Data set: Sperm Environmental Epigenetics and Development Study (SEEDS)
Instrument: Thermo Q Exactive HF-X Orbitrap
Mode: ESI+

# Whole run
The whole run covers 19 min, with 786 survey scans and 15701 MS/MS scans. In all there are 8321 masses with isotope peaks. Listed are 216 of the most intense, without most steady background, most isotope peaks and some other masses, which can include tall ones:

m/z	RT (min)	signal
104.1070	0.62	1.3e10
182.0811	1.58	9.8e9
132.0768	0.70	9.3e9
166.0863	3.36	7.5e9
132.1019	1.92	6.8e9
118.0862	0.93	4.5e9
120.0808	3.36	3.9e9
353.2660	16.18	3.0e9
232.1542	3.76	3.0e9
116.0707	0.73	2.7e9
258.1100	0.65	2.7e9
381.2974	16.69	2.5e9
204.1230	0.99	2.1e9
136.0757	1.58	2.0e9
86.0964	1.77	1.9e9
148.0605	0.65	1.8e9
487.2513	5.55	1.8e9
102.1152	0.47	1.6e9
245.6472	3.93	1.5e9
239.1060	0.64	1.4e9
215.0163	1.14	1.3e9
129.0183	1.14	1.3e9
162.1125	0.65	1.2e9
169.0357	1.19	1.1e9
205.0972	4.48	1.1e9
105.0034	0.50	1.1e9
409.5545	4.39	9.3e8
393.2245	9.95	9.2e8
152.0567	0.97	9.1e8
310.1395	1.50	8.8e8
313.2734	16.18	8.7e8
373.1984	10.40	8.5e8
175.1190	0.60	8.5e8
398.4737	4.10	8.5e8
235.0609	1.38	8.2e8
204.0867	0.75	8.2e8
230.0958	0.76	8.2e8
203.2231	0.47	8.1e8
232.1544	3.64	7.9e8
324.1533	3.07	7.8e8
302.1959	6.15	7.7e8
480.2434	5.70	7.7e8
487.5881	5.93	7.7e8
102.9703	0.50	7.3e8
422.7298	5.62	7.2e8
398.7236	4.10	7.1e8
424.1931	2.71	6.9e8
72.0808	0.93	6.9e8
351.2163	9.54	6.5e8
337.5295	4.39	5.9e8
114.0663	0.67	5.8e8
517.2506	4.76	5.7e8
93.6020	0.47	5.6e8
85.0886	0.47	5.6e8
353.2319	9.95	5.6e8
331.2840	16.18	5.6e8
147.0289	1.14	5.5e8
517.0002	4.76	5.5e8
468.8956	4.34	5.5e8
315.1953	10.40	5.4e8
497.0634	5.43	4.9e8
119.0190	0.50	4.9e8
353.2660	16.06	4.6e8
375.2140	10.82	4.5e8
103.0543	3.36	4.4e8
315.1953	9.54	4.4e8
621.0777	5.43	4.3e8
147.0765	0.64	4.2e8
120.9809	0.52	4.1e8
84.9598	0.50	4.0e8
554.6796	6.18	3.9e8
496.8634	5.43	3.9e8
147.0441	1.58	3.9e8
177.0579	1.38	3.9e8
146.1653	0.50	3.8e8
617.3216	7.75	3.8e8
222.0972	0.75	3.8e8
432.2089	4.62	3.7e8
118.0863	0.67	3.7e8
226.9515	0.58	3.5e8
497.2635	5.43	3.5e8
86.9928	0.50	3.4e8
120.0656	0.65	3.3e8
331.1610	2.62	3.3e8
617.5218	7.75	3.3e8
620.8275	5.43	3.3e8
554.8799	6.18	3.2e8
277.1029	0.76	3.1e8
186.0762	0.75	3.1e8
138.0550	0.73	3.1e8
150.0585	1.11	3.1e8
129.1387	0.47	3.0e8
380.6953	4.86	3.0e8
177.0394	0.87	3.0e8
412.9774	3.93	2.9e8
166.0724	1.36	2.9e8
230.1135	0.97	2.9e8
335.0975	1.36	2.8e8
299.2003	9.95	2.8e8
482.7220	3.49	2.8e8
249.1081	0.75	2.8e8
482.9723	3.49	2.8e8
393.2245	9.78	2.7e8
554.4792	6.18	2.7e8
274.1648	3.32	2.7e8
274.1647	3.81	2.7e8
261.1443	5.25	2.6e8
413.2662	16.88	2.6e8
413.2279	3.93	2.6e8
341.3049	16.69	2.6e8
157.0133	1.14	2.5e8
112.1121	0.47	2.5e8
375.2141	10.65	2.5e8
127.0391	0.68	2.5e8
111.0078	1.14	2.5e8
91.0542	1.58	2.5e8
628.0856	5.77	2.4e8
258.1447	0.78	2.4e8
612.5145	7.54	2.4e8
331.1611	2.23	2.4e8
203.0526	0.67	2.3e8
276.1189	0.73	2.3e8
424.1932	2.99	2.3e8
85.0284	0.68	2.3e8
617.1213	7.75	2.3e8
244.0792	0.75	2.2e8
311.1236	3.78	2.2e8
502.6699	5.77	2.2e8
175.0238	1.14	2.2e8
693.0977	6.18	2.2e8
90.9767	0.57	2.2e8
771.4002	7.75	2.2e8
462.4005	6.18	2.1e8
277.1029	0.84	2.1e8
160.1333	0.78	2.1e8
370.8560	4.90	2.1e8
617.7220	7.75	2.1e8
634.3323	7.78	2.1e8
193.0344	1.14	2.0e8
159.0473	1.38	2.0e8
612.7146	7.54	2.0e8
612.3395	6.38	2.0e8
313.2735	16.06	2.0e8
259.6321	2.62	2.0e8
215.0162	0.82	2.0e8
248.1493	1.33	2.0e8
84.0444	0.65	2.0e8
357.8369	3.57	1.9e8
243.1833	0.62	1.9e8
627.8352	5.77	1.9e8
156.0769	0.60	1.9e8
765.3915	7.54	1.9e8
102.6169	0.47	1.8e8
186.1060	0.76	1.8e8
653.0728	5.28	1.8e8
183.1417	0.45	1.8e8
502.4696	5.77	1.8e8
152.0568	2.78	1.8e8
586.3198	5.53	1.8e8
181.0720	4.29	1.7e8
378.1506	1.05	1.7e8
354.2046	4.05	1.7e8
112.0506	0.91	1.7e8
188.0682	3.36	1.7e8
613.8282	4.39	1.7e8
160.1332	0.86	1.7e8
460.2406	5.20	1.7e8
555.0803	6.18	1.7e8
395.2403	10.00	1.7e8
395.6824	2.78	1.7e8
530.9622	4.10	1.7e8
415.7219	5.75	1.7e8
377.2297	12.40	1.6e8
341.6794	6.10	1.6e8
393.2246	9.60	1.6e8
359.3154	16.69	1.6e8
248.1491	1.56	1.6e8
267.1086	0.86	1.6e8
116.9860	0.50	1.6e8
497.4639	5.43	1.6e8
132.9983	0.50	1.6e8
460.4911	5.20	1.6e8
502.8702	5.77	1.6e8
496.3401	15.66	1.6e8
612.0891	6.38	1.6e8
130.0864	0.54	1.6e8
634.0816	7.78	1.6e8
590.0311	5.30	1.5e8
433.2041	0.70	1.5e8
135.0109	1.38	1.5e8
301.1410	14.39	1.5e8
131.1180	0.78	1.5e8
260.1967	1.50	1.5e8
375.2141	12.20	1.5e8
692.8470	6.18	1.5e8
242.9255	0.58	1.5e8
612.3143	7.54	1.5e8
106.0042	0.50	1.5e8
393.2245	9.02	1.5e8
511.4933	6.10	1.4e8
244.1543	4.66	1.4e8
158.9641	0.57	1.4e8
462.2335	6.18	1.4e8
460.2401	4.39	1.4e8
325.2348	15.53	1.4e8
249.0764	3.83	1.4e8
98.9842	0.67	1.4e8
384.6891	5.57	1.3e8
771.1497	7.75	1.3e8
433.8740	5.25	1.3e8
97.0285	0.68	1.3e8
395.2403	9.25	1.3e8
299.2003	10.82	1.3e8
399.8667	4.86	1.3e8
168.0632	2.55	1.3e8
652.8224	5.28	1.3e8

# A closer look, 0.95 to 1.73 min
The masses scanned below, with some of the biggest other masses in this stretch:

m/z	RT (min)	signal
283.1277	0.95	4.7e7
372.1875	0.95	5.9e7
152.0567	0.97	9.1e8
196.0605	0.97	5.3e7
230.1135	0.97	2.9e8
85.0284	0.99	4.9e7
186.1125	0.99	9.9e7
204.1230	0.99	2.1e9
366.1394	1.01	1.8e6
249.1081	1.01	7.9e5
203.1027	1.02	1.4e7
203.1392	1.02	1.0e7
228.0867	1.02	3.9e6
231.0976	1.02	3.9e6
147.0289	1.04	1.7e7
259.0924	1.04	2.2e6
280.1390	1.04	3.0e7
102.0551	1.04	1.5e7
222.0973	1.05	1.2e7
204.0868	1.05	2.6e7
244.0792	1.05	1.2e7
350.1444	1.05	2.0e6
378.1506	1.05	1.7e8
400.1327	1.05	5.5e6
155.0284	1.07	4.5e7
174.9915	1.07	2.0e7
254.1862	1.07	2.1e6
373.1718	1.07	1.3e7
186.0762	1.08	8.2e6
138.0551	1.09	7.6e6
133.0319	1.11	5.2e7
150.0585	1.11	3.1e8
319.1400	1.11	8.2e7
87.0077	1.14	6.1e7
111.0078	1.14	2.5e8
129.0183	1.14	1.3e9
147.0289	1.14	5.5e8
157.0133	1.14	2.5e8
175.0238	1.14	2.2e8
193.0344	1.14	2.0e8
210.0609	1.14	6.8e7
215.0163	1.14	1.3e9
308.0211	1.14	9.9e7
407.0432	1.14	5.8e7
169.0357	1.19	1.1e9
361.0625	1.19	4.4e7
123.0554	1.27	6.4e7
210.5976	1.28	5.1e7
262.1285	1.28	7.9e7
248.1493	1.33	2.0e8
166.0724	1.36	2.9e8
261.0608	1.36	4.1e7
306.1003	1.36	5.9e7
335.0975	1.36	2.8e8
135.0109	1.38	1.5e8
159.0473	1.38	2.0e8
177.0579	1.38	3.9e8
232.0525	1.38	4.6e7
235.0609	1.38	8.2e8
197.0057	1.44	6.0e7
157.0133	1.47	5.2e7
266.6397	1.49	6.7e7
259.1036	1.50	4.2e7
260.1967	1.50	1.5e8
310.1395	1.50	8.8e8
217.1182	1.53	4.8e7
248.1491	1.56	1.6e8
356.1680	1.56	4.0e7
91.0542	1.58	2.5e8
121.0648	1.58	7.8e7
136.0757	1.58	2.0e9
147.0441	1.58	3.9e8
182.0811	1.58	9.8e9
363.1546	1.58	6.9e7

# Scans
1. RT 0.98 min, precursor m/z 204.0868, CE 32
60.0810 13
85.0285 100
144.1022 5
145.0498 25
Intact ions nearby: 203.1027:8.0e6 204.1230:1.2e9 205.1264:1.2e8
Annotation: Ion formula C8H14NO5+; adduct and structure open.
Assigned peaks: 145.0498 C6H9O4+ (loss of C2H5NO); 85.0285 C4H5O2+; 60.0810 C3H10N+

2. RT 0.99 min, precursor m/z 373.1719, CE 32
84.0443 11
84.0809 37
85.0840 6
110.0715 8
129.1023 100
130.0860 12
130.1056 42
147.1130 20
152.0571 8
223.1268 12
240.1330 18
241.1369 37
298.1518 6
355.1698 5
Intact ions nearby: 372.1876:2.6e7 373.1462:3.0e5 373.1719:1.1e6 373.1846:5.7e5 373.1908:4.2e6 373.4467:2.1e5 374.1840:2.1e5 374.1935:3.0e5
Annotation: Tentatively PyroGlu-Asp-Lys, NCCCCC(NC(=O)C(CC(=O)O)NC(=O)C1CCC(=O)N1)C(=O)O or a related isomer (C15H24N4O7, [M+H]+). The spectrum may be mixed.
Assigned peaks: 147.1130 C6H15N2O2+; 130.0860 C6H12NO2+; 129.1023 C6H13N2O+; 110.0715 C5H8N3+; 84.0809 C5H10N+; 84.0443 C4H6NO+
Chance of each structure for C15H24N4O7 [M+H]+: PyroGlu-Asp-Lys, NCCCCC(NC(=O)C(CC(=O)O)NC(=O)C1CCC(=O)N1)C(=O)O, p=40%; not listed, p=60%

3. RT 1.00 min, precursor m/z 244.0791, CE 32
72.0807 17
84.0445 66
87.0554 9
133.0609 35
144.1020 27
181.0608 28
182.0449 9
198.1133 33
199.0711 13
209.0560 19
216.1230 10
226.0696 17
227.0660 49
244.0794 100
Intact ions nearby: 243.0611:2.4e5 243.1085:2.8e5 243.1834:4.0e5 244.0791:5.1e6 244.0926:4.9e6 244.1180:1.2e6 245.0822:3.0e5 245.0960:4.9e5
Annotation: Ion formula C8H15NNaO6+; adduct and structure open. This scan alone may not settle the call. The spectrum may be mixed.

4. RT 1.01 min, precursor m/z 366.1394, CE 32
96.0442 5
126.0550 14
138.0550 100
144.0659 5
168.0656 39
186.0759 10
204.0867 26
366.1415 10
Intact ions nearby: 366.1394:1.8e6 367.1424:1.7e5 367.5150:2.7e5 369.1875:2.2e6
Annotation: Ion formula C14H24NO10+; adduct and structure open. Likely class: Organooxygen compounds.
Assigned peaks: 366.1415 C14H24NO10+ precursor; 204.0867 C8H14NO5+; 186.0759 C8H12NO4+; 168.0656 C8H10NO3+; 144.0659 C6H10NO3+; 138.0550 C7H8NO2+; 126.0550 C6H8NO2+; 96.0442 C5H6NO+

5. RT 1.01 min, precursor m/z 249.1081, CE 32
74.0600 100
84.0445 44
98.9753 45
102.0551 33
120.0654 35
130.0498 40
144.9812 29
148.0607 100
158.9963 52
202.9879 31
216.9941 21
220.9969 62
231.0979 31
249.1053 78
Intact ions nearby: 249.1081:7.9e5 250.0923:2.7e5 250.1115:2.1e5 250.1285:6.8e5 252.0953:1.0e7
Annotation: Neutral losses: H2O to 231.0979, C5H7NO3 to 120.0654. Low-mass fragments fit 148.0607 C5H10NO4+, 130.0498 C5H8NO3+, 120.0654 C4H10NO3+, 102.0551 C4H8NO2+, 84.0445 C4H6NO+, 74.0600 C3H8NO+. No confident formula. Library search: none.

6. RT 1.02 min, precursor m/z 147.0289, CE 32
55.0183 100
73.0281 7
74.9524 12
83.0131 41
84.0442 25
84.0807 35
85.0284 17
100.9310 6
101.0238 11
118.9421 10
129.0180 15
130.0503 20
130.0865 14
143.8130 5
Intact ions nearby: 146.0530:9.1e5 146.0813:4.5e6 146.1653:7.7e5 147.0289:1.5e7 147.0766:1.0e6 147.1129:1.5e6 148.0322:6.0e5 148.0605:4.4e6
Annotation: Neutral losses: H2O to 129.0180, CH2O2 to 101.0238, CH2O2 + H2O to 83.0131. Low-mass fragments fit 101.0238 C4H5O3+, 85.0284 C4H5O2+, 84.0442 C4H6NO+, 83.0131 C4H3O2+, 73.0281 C3H5O2+, 55.0183 C3H3O+. No confident formula. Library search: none.

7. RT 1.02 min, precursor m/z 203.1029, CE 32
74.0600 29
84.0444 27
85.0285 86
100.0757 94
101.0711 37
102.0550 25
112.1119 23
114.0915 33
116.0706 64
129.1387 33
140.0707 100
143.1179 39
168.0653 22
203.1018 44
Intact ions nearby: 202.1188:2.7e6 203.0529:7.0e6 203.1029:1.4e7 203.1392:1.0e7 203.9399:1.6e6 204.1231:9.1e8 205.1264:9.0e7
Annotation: Ion formula C8H15N2O4+; adduct and structure open.
Assigned peaks: 203.1018 C8H15N2O4+ precursor; 168.0653 C8H10NO3+ (loss of H2O + NH3); 140.0707 C7H10NO2+ (loss of CH5NO2); 116.0706 C5H10NO2+ (loss of C3H5NO2); 114.0915 C6H12NO+ (loss of C2H3NO3); 112.1119 C7H14N+ (loss of CHNO4); 102.0550 C4H8NO2+; 101.0711 C4H9N2O+; 100.0757 C5H10NO+; 85.0285 C4H5O2+; 84.0444 C4H6NO+; 74.0600 C3H8NO+

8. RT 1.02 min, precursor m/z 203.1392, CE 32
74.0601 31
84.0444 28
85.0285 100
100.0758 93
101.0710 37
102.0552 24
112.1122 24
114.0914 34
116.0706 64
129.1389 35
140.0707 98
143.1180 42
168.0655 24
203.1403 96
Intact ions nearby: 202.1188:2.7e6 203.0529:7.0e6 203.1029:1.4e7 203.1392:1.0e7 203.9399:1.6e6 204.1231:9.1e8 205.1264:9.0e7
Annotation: Ion formula C9H19N2O3+; adduct and structure open.
Assigned peaks: 203.1403 C9H19N2O3+ precursor; 143.1180 C7H15N2O+ (loss of C2H4O2); 140.0707 C7H10NO2+; 129.1389 C7H17N2+ (loss of C2H2O3); 116.0706 C5H10NO2+ (loss of C4H9NO); 114.0914 C6H12NO+ (loss of C3H7NO2); 112.1122 C7H14N+ (loss of C2H5NO3); 102.0552 C4H8NO2+; 101.0710 C4H9N2O+; 100.0758 C5H10NO+; 85.0285 C4H5O2+; 84.0444 C4H6NO+; 74.0601 C3H8NO+

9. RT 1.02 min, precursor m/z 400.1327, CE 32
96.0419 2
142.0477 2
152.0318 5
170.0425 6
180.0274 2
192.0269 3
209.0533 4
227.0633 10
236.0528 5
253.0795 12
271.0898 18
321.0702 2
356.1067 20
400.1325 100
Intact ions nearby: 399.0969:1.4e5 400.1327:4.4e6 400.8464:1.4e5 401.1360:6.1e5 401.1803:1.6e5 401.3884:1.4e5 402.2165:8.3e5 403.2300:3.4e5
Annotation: C14H23N3NaO9+; most likely C14H23N3O9 as [M+Na]+. No structure assigned.
Assigned peaks: 400.1325 C14H23N3NaO9+ precursor; 356.1067 C12H19N3NaO8+ (loss of C2H4O); 271.0898 C9H16N2NaO6+; 253.0795 C9H14N2NaO5+; 236.0528 C9H11NNaO5+; 227.0633 C7H12N2NaO5+; 209.0533 C7H10N2NaO4+; 192.0269 C7H7NNaO4+; 180.0274 C6H7NNaO4+; 170.0425 C5H9NNaO4+; 152.0318 C5H7NNaO3+; 142.0477 C4H9NNaO3+; 96.0419 C3H7NNaO+
Chance of each structure for C14H23N3O9 [M+Na]+: Thr-Glu-Glu, CC(O)C(N)C(=O)NC(CCC(=O)O)C(=O)NC(CCC(=O)O)C(=O)O, p=44%; not listed, p=56%

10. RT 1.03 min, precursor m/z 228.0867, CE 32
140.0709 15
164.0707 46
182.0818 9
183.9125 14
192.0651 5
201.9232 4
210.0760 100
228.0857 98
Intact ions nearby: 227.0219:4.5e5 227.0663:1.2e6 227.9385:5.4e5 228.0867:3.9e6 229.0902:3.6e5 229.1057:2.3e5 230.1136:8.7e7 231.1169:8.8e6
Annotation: C10H14NO5+; most likely C10H13NO5 as [M+H]+. No structure assigned.
Assigned peaks: 228.0857 C10H14NO5+ precursor; 210.0760 C10H12NO4+ (loss of H2O); 192.0651 C10H10NO3+ (loss of 2 H2O); 182.0818 C9H12NO3+ (loss of CH2O2); 164.0707 C9H10NO2+ (loss of CH2O2 + H2O); 140.0709 C7H10NO2+ (loss of C3H4O3)

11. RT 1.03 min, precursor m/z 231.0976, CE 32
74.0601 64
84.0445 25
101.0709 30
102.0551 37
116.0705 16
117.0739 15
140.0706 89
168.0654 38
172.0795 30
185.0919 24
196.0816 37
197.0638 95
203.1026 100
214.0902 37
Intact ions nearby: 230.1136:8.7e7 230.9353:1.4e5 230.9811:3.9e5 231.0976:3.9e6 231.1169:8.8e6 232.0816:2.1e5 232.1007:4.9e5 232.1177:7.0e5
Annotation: Ion formula C9H15N2O5+; adduct and structure open.
Assigned peaks: 203.1026 C8H15N2O4+ (loss of CO); 185.0919 C8H13N2O3+ (loss of CH2O2); 168.0654 C8H10NO3+ (loss of CH5NO2); 140.0706 C7H10NO2+ (loss of C2H5NO3); 116.0705 C5H10NO2+; 102.0551 C4H8NO2+; 101.0709 C4H9N2O+; 84.0445 C4H6NO+; 74.0601 C3H8NO+

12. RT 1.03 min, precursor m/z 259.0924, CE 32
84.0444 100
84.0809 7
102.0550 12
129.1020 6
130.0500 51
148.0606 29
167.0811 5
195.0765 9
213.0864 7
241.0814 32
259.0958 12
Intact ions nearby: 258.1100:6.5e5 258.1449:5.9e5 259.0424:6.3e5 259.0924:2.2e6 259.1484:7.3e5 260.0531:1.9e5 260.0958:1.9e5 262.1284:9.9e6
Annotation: Ion formula C10H15N2O6+; adduct and structure open.
Assigned peaks: 241.0814 C10H13N2O5+ (loss of H2O); 213.0864 C9H13N2O4+ (loss of CH2O2); 195.0765 C9H11N2O3+ (loss of CH2O2 + H2O); 167.0811 C8H11N2O2+ (loss of C2H4O4); 148.0606 C5H10NO4+; 130.0500 C5H8NO3+; 129.1020 C6H13N2O+; 102.0550 C4H8NO2+; 84.0809 C5H10N+; 84.0444 C4H6NO+

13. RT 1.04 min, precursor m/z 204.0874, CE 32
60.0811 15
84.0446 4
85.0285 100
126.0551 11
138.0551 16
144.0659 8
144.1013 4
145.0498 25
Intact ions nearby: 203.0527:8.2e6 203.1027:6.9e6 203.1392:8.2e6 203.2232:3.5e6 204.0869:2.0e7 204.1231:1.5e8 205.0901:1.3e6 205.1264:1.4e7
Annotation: Ion formula C8H14NO5+; adduct and structure open.
Assigned peaks: 145.0498 C6H9O4+ (loss of C2H5NO); 144.0659 C6H10NO3+ (loss of C2H4O2); 138.0551 C7H8NO2+; 126.0551 C6H8NO2+ (loss of C2H6O3); 85.0285 C4H5O2+; 84.0446 C4H6NO+; 60.0811 C3H10N+
Chance of each structure for C8H13NO5 [M+H]+: CC1=NC2C(O1)OC(CO)C(O)C2O, p=5%; N2-Acetyl-aminoadipate, CC(=O)NC(CCCC(=O)O)C(=O)O, p=4%; CC(=O)NC1C2OCC(O2)C(O)C1O, p=4%; not listed, p=87%

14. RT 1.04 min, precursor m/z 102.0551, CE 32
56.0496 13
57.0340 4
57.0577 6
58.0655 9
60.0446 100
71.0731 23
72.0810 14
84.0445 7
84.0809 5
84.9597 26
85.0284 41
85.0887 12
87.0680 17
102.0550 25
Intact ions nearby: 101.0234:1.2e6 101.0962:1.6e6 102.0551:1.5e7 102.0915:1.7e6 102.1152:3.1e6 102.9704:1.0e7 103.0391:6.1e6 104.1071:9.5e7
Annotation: Ion formula C4H8NO2+; adduct and structure open.
Assigned peaks: 102.0550 C4H8NO2+ precursor; 85.0284 C4H5O2+ (loss of NH3); 84.0445 C4H6NO+ (loss of H2O); 60.0446 C2H6NO+ (loss of C2H2O); 58.0655 C3H8N+ (loss of CO2); 57.0340 C3H5O+ (loss of CH3NO); 56.0496 C3H6N+ (loss of CH2O2)

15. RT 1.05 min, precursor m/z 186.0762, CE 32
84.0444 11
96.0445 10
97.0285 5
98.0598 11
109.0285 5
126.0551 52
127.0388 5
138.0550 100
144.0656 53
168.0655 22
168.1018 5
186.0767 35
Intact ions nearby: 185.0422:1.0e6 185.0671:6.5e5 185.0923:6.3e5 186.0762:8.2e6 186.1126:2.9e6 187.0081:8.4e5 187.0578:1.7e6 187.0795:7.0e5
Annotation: Ion formula C8H12NO4+; adduct and structure open. Likely class: Organooxygen compounds.
Assigned peaks: 186.0767 C8H12NO4+ precursor; 168.0655 C8H10NO3+ (loss of H2O); 144.0656 C6H10NO3+ (loss of C2H2O); 138.0550 C7H8NO2+ (loss of CH4O2); 127.0388 C6H7O3+ (loss of C2H5NO); 126.0551 C6H8NO2+ (loss of C2H4O2); 109.0285 C6H5O2+ (loss of C2H7NO2); 98.0598 C5H8NO+ (loss of C3H4O3); 97.0285 C5H5O2+ (loss of C3H7NO2); 96.0445 C5H6NO+ (loss of C3H6O3); 84.0444 C4H6NO+

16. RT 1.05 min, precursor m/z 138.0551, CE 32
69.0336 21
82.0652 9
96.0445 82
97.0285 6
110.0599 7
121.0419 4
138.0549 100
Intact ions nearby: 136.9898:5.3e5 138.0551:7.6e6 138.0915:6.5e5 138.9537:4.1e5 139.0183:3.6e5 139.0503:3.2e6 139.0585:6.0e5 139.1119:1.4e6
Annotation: Ion formula C7H8NO2+; adduct and structure open. May be an in-source fragment.
Assigned peaks: 138.0549 C7H8NO2+ precursor; 110.0599 C6H8NO+ (loss of CO); 97.0285 C5H5O2+ (loss of C2H3N); 96.0445 C5H6NO+ (loss of C2H2O); 82.0652 C5H8N+ (loss of C2O2); 69.0336 C4H5O+ (loss of C3H3NO)

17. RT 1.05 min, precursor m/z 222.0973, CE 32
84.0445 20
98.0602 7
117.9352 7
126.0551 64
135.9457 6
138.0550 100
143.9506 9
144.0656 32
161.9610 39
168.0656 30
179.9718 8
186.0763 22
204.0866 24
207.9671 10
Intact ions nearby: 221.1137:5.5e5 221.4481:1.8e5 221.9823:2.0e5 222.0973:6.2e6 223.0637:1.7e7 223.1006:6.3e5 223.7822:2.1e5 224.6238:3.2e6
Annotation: C8H16NO6+; most likely C8H15NO6 as [M+H]+. No structure assigned.
Assigned peaks: 204.0866 C8H14NO5+ (loss of H2O); 186.0763 C8H12NO4+ (loss of 2 H2O); 168.0656 C8H10NO3+ (loss of 3 H2O); 144.0656 C6H10NO3+ (loss of C2H6O3); 138.0550 C7H8NO2+; 126.0551 C6H8NO2+; 98.0602 C5H8NO+; 84.0445 C4H6NO+
Chance of each structure for C8H15NO6 [M+H]+: N-acetylglucosamine, CC(=O)NC1C(O)OC(CO)C(O)C1O, p=10%; N-Acetyl-D-Mannosamine, CC(=O)NC(C=O)C(O)C(O)C(O)CO, p=9%; not listed, p=81%

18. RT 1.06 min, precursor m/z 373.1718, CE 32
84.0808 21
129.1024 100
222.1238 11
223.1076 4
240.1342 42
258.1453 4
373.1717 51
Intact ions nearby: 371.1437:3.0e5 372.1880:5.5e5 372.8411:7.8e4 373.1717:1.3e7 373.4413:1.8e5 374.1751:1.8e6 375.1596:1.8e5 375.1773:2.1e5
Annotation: Ion formula C15H25N4O7+; adduct and structure open.
Assigned peaks: 373.1717 C15H25N4O7+ precursor; 258.1453 C11H20N3O4+; 240.1342 C11H18N3O3+; 223.1076 C11H15N2O3+; 222.1238 C11H16N3O2+; 129.1024 C6H13N2O+; 84.0808 C5H10N+
Chance of each structure: Glu-Lys-Asp, NCCCCC(NC(=O)C(N)CCC(=O)O)C(=O)NC(CC(=O)O)C(=O)O as [M+H-H2O]+, p=18%; NCCCCC(NC(=O)C1CCC(=O)N1)C(=O)NC(CC(=O)O)C(=O)O as [M+H]+ (in silico), p=5%; not listed, p=77%

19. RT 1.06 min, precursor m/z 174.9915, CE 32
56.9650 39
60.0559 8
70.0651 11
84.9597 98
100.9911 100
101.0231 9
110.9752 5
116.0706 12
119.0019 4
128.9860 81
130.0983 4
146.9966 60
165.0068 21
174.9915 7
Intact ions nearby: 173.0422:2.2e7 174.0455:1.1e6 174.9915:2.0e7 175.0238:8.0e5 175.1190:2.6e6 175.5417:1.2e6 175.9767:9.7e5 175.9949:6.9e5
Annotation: Reads as calcium adduct ion (CaC4H7O5+).

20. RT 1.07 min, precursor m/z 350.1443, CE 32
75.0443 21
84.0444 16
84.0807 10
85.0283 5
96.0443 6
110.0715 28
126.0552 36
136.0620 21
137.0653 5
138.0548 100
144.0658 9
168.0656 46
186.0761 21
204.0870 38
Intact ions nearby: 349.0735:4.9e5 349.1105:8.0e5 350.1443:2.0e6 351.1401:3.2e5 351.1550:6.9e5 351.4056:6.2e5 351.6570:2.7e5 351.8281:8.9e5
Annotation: Ion formula C14H24NO9+; adduct and structure open.
Assigned peaks: 204.0870 C8H14NO5+; 186.0761 C8H12NO4+; 168.0656 C8H10NO3+; 144.0658 C6H10NO3+; 138.0548 C7H8NO2+; 126.0552 C6H8NO2+; 96.0443 C5H6NO+; 85.0283 C4H5O2+; 84.0807 C5H10N+; 84.0444 C4H6NO+; 75.0443 C3H7O2+

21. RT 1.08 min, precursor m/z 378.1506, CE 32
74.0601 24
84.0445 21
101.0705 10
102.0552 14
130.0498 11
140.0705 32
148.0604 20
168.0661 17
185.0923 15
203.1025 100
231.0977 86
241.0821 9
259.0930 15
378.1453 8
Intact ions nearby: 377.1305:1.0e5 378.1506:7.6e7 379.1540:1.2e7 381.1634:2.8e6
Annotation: Comes out with scan 9, and the two masses fit one molecule, C14H23N3O9, as [M+Na]+ there and [M+H]+ here. Tentatively Thr-Glu-Glu, CC(O)C(N)C(=O)NC(CCC(=O)O)C(=O)NC(CCC(=O)O)C(=O)O or a related isomer (C14H23N3O9, [M+H]+).
Assigned peaks: 259.0930 C10H15N2O6+; 241.0821 C10H13N2O5+; 231.0977 C9H15N2O5+; 203.1025 C8H15N2O4+; 185.0923 C8H13N2O3+; 168.0661 C8H10NO3+; 148.0604 C5H10NO4+; 140.0705 C7H10NO2+; 130.0498 C5H8NO3+; 102.0552 C4H8NO2+; 101.0705 C4H9N2O+; 84.0445 C4H6NO+; 74.0601 C3H8NO+
Chance of each structure for C14H23N3O9 [M+H]+: Thr-Glu-Glu, CC(O)C(N)C(=O)NC(CCC(=O)O)C(=O)NC(CCC(=O)O)C(=O)O, p=35%; not listed, p=65%

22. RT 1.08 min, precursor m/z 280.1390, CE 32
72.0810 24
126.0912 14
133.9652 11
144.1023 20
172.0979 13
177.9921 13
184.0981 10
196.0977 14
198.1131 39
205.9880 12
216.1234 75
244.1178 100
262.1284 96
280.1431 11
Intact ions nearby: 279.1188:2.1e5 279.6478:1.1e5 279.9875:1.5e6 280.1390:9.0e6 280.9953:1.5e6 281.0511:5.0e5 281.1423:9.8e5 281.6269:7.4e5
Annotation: Tentatively CC(C)C(NC(C=O)C(O)C(O)C(O)CO)C(=O)O or a related isomer (C11H21NO7, [M+H]+).
Assigned peaks: 262.1284 C11H20NO6+ (loss of H2O); 244.1178 C11H18NO5+ (loss of 2 H2O); 216.1234 C10H18NO4+ (loss of CH2O2 + H2O); 198.1131 C10H16NO3+; 196.0977 C10H14NO3+; 172.0979 C8H14NO3+; 144.1023 C7H14NO2+; 126.0912 C7H12NO+; 72.0810 C4H10N+
Chance of each structure for C11H21NO7 [M+H]+: CC(C)C(NC(C=O)C(O)C(O)C(O)CO)C(=O)O, p=42%; N-(1-deoxy-fructopyranos-1-yl)-valine betaine, CC(C)C(NCC1(O)OCC(O)C(O)C1O)C(=O)O, p=7%; CC(C)C(N)C(=O)OCC1(O)OC(CO)C(O)C1O, p=5%; not listed, p=46%

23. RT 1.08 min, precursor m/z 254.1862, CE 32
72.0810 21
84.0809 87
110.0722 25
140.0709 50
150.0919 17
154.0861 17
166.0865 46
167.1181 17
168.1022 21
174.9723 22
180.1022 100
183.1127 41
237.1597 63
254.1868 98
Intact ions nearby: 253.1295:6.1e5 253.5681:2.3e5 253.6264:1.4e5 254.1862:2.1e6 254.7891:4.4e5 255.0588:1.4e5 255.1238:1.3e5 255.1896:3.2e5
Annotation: Ion formula probably C13H24N3O2+.
Assigned peaks: 254.1868 C13H24N3O2+ precursor; 237.1597 C13H21N2O2+ (loss of NH3); 183.1127 C9H15N2O2+ (loss of C4H9N); 180.1022 C10H14NO2+ (loss of C3H10N2); 168.1022 C9H14NO2+ (loss of C4H10N2); 167.1181 C9H15N2O+ (loss of C4H9NO); 166.0865 C9H12NO2+ (loss of C4H12N2); 154.0861 C8H12NO2+; 150.0919 C9H12NO+; 140.0709 C7H10NO2+; 110.0722 C5H8N3+; 84.0809 C5H10N+; 72.0810 C4H10N+

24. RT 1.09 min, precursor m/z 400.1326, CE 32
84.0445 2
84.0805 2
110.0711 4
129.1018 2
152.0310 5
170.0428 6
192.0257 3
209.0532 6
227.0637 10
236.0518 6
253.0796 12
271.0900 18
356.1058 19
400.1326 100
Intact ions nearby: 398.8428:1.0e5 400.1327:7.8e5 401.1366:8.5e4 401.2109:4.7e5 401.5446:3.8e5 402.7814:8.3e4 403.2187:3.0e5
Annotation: Comes out with scan 21, and together they fit one molecule, C14H23N3O9, as [M+H]+ there and [M+Na]+ here. That would make the ion C14H23N3NaO9+.
Assigned peaks: 400.1326 C14H23N3NaO9+ precursor; 356.1058 C12H19N3NaO8+ (loss of C2H4O); 271.0900 C9H16N2NaO6+; 253.0796 C9H14N2NaO5+; 236.0518 C6H10N3O7+; 227.0637 C7H12N2NaO5+; 209.0532 C7H10N2NaO4+; 192.0257 C4H6N3O6+; 170.0428 C5H9NNaO4+; 129.1018 C6H13N2O+; 110.0711 C5H8N3+; 84.0805 C5H10N+; 84.0445 C4H6NO+
Chance of each structure for C14H23N3O9 [M+Na]+: Thr-Glu-Glu, CC(O)C(N)C(=O)NC(CCC(=O)O)C(=O)NC(CCC(=O)O)C(=O)O, p=44%; not listed, p=56%

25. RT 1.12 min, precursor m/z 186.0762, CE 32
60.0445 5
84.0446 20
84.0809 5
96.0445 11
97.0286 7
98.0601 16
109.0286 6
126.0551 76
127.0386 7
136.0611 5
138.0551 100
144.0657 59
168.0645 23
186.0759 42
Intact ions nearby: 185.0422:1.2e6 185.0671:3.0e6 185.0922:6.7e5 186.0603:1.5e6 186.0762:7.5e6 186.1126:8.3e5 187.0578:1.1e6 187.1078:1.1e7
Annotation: Ion formula C8H12NO4+; adduct and structure open. May be an in-source fragment.
Assigned peaks: 186.0759 C8H12NO4+ precursor; 144.0657 C6H10NO3+ (loss of C2H2O); 138.0551 C7H8NO2+ (loss of CH4O2); 136.0611 C4H10NO4+ (loss of C4H2); 127.0386 C6H7O3+ (loss of C2H5NO); 126.0551 C6H8NO2+ (loss of C2H4O2); 109.0286 C6H5O2+ (loss of C2H7NO2); 98.0601 C5H8NO+ (loss of C3H4O3); 97.0286 C5H5O2+ (loss of C3H7NO2); 96.0445 C5H6NO+ (loss of C3H6O3); 84.0809 C5H10N+; 84.0446 C4H6NO+; 60.0445 C2H6NO+

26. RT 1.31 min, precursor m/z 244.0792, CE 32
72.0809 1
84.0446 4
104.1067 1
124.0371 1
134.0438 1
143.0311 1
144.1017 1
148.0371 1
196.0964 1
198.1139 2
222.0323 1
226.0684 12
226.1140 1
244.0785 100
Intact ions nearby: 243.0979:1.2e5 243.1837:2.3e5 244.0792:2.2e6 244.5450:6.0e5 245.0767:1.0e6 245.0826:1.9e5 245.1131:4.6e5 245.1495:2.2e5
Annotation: Tentatively N-acetylglucosamine, CC(=O)NC1C(O)OC(CO)C(O)C1O or a related isomer (C8H15NO6, [M+Na]+).
Assigned peaks: 244.0785 C8H15NNaO6+ precursor; 226.0684 C8H13NNaO5+ (loss of H2O); 143.0311 C4H8NaO4+; 124.0371 C4H7NNaO2+; 104.1067 C5H14NO+; 84.0446 C4H6NO+; 72.0809 C4H10N+
Chance of each structure for C8H15NO6 [M+Na]+: N-acetylglucosamine, CC(=O)NC1C(O)OC(CO)C(O)C1O, p=27%; N-Acetyl-D-Mannosamine, CC(=O)NC(C=O)C(O)C(O)C(O)CO, p=8%; CN(C=O)C1C(O)OC(CO)C(O)C1O, p=6%; not listed, p=59%

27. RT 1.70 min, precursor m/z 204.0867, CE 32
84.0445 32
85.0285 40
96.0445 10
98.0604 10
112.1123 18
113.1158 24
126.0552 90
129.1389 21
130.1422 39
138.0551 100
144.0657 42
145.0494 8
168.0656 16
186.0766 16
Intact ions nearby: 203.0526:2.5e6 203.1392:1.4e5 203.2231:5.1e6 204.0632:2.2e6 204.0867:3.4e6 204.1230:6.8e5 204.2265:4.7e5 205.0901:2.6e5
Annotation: Ion formula C8H14NO5+; adduct and structure open. Likely class: Organooxygen compounds.
Assigned peaks: 186.0766 C8H12NO4+ (loss of H2O); 168.0656 C8H10NO3+ (loss of 2 H2O); 145.0494 C6H9O4+ (loss of C2H5NO); 144.0657 C6H10NO3+ (loss of C2H4O2); 138.0551 C7H8NO2+; 126.0552 C6H8NO2+ (loss of C2H6O3); 98.0604 C5H8NO+; 96.0445 C5H6NO+; 85.0285 C4H5O2+; 84.0445 C4H6NO+

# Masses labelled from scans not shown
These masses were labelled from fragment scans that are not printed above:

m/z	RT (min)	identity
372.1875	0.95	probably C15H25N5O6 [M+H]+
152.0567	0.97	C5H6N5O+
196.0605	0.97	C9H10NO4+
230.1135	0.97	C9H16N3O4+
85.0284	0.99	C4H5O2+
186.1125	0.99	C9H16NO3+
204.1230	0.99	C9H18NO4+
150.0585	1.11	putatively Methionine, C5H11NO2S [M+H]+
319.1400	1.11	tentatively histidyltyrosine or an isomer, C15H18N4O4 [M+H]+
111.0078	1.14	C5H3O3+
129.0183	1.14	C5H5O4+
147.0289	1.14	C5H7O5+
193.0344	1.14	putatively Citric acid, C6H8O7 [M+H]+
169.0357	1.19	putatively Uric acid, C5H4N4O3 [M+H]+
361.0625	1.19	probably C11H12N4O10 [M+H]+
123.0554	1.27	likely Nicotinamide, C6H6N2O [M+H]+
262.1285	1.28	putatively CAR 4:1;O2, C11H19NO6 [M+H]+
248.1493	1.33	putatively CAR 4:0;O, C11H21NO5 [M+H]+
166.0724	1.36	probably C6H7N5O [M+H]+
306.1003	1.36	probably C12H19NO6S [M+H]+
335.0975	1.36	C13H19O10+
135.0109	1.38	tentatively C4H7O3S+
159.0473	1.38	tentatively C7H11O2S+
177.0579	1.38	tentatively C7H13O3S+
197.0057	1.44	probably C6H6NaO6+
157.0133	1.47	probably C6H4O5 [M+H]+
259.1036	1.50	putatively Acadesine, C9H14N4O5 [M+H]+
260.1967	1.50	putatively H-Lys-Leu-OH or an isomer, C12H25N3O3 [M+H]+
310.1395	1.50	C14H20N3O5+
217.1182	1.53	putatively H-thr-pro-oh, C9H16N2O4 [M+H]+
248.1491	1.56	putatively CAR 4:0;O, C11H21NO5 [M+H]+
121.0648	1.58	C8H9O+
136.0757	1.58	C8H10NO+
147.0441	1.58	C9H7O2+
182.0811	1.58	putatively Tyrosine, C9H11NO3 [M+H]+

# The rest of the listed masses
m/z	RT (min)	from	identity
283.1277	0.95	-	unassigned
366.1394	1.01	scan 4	C14H24NO10+
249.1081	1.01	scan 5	unassigned
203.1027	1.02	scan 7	C8H15N2O4+
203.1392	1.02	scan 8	C9H19N2O3+
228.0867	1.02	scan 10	probably C10H13NO5 [M+H]+
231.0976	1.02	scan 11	C9H15N2O5+
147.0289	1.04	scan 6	unassigned
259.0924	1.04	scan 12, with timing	C10H15N2O6+, probably an in-source fragment of the molecule that gives 378.1506 (tentatively Thr-Glu-Glu or an isomer)
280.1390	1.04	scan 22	tentatively CC(C)C(NC(C=O)C(O)C(O)C(O)CO)C(=O)O or an isomer, C11H21NO7 [M+H]+
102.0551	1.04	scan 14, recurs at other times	C4H8NO2+ (perhaps background, or a peak's tail)
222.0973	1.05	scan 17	probably C8H15NO6 [M+H]+
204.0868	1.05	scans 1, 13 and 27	C8H14NO5+
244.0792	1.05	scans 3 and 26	tentatively N-acetylglucosamine or an isomer, C8H15NO6 [M+Na]+
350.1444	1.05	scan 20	C14H24NO9+
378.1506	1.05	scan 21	tentatively Thr-Glu-Glu or an isomer, C14H23N3O9 [M+H]+
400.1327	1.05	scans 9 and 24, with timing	probably [M+Na]+ of the molecule that gives 378.1506 (tentatively Thr-Glu-Glu or an isomer)
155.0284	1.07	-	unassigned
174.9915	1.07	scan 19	probably a calcium adduct ion
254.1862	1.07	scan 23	tentatively C13H24N3O2+
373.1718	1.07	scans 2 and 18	tentatively PyroGlu-Asp-Lys or an isomer, C15H24N4O7 [M+H]+ (the spectrum may be mixed)
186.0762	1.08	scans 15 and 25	C8H12NO4+
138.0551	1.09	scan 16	C7H8NO2+
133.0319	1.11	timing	probably [M+H-NH3]+ of the molecule that gives 150.0585 (putatively Methionine)
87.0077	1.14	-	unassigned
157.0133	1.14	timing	probably [M+H-2H2O]+ of the molecule that gives 193.0344 (putatively Citric acid)
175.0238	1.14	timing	probably [M+H-H2O]+ of the molecule that gives 193.0344 (putatively Citric acid)
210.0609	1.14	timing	probably [M+NH4]+ of the molecule that gives 193.0344 (putatively Citric acid)
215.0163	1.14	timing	probably [M+Na]+ of the molecule that gives 193.0344 (putatively Citric acid)
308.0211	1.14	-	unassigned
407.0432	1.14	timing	probably [2M+Na]+ of the molecule that gives 193.0344 (putatively Citric acid)
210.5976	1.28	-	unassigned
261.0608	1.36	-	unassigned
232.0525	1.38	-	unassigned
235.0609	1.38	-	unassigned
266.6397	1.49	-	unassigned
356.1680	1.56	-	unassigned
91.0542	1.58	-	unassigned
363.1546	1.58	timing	probably [2M+H]+ of the molecule that gives 182.0811 (putatively Tyrosine)

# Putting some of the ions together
- At 1.05 min, 3 masses probably come from one molecule, tentatively Thr-Glu-Glu or an isomer (C14H23N3O9): 378.1506 [M+H]+, 400.1327 [M+Na]+ and 259.0924 fragment.
- At 1.11 min, 2 masses probably come from one molecule, putatively Methionine (C5H11NO2S): 150.0585 [M+H]+ and 133.0319 [M+H-NH3]+.
- At 1.14 min, 6 masses probably come from one molecule, putatively Citric acid (C6H8O7): 193.0344 [M+H]+, 215.0163 [M+Na]+, 210.0609 [M+NH4]+, 175.0238 [M+H-H2O]+, 157.0133 [M+H-2H2O]+ and 407.0432 [2M+Na]+.
- At 1.58 min, 2 masses probably come from one molecule, putatively Tyrosine (C9H11NO3): 182.0811 [M+H]+ and 363.1546 [2M+H]+.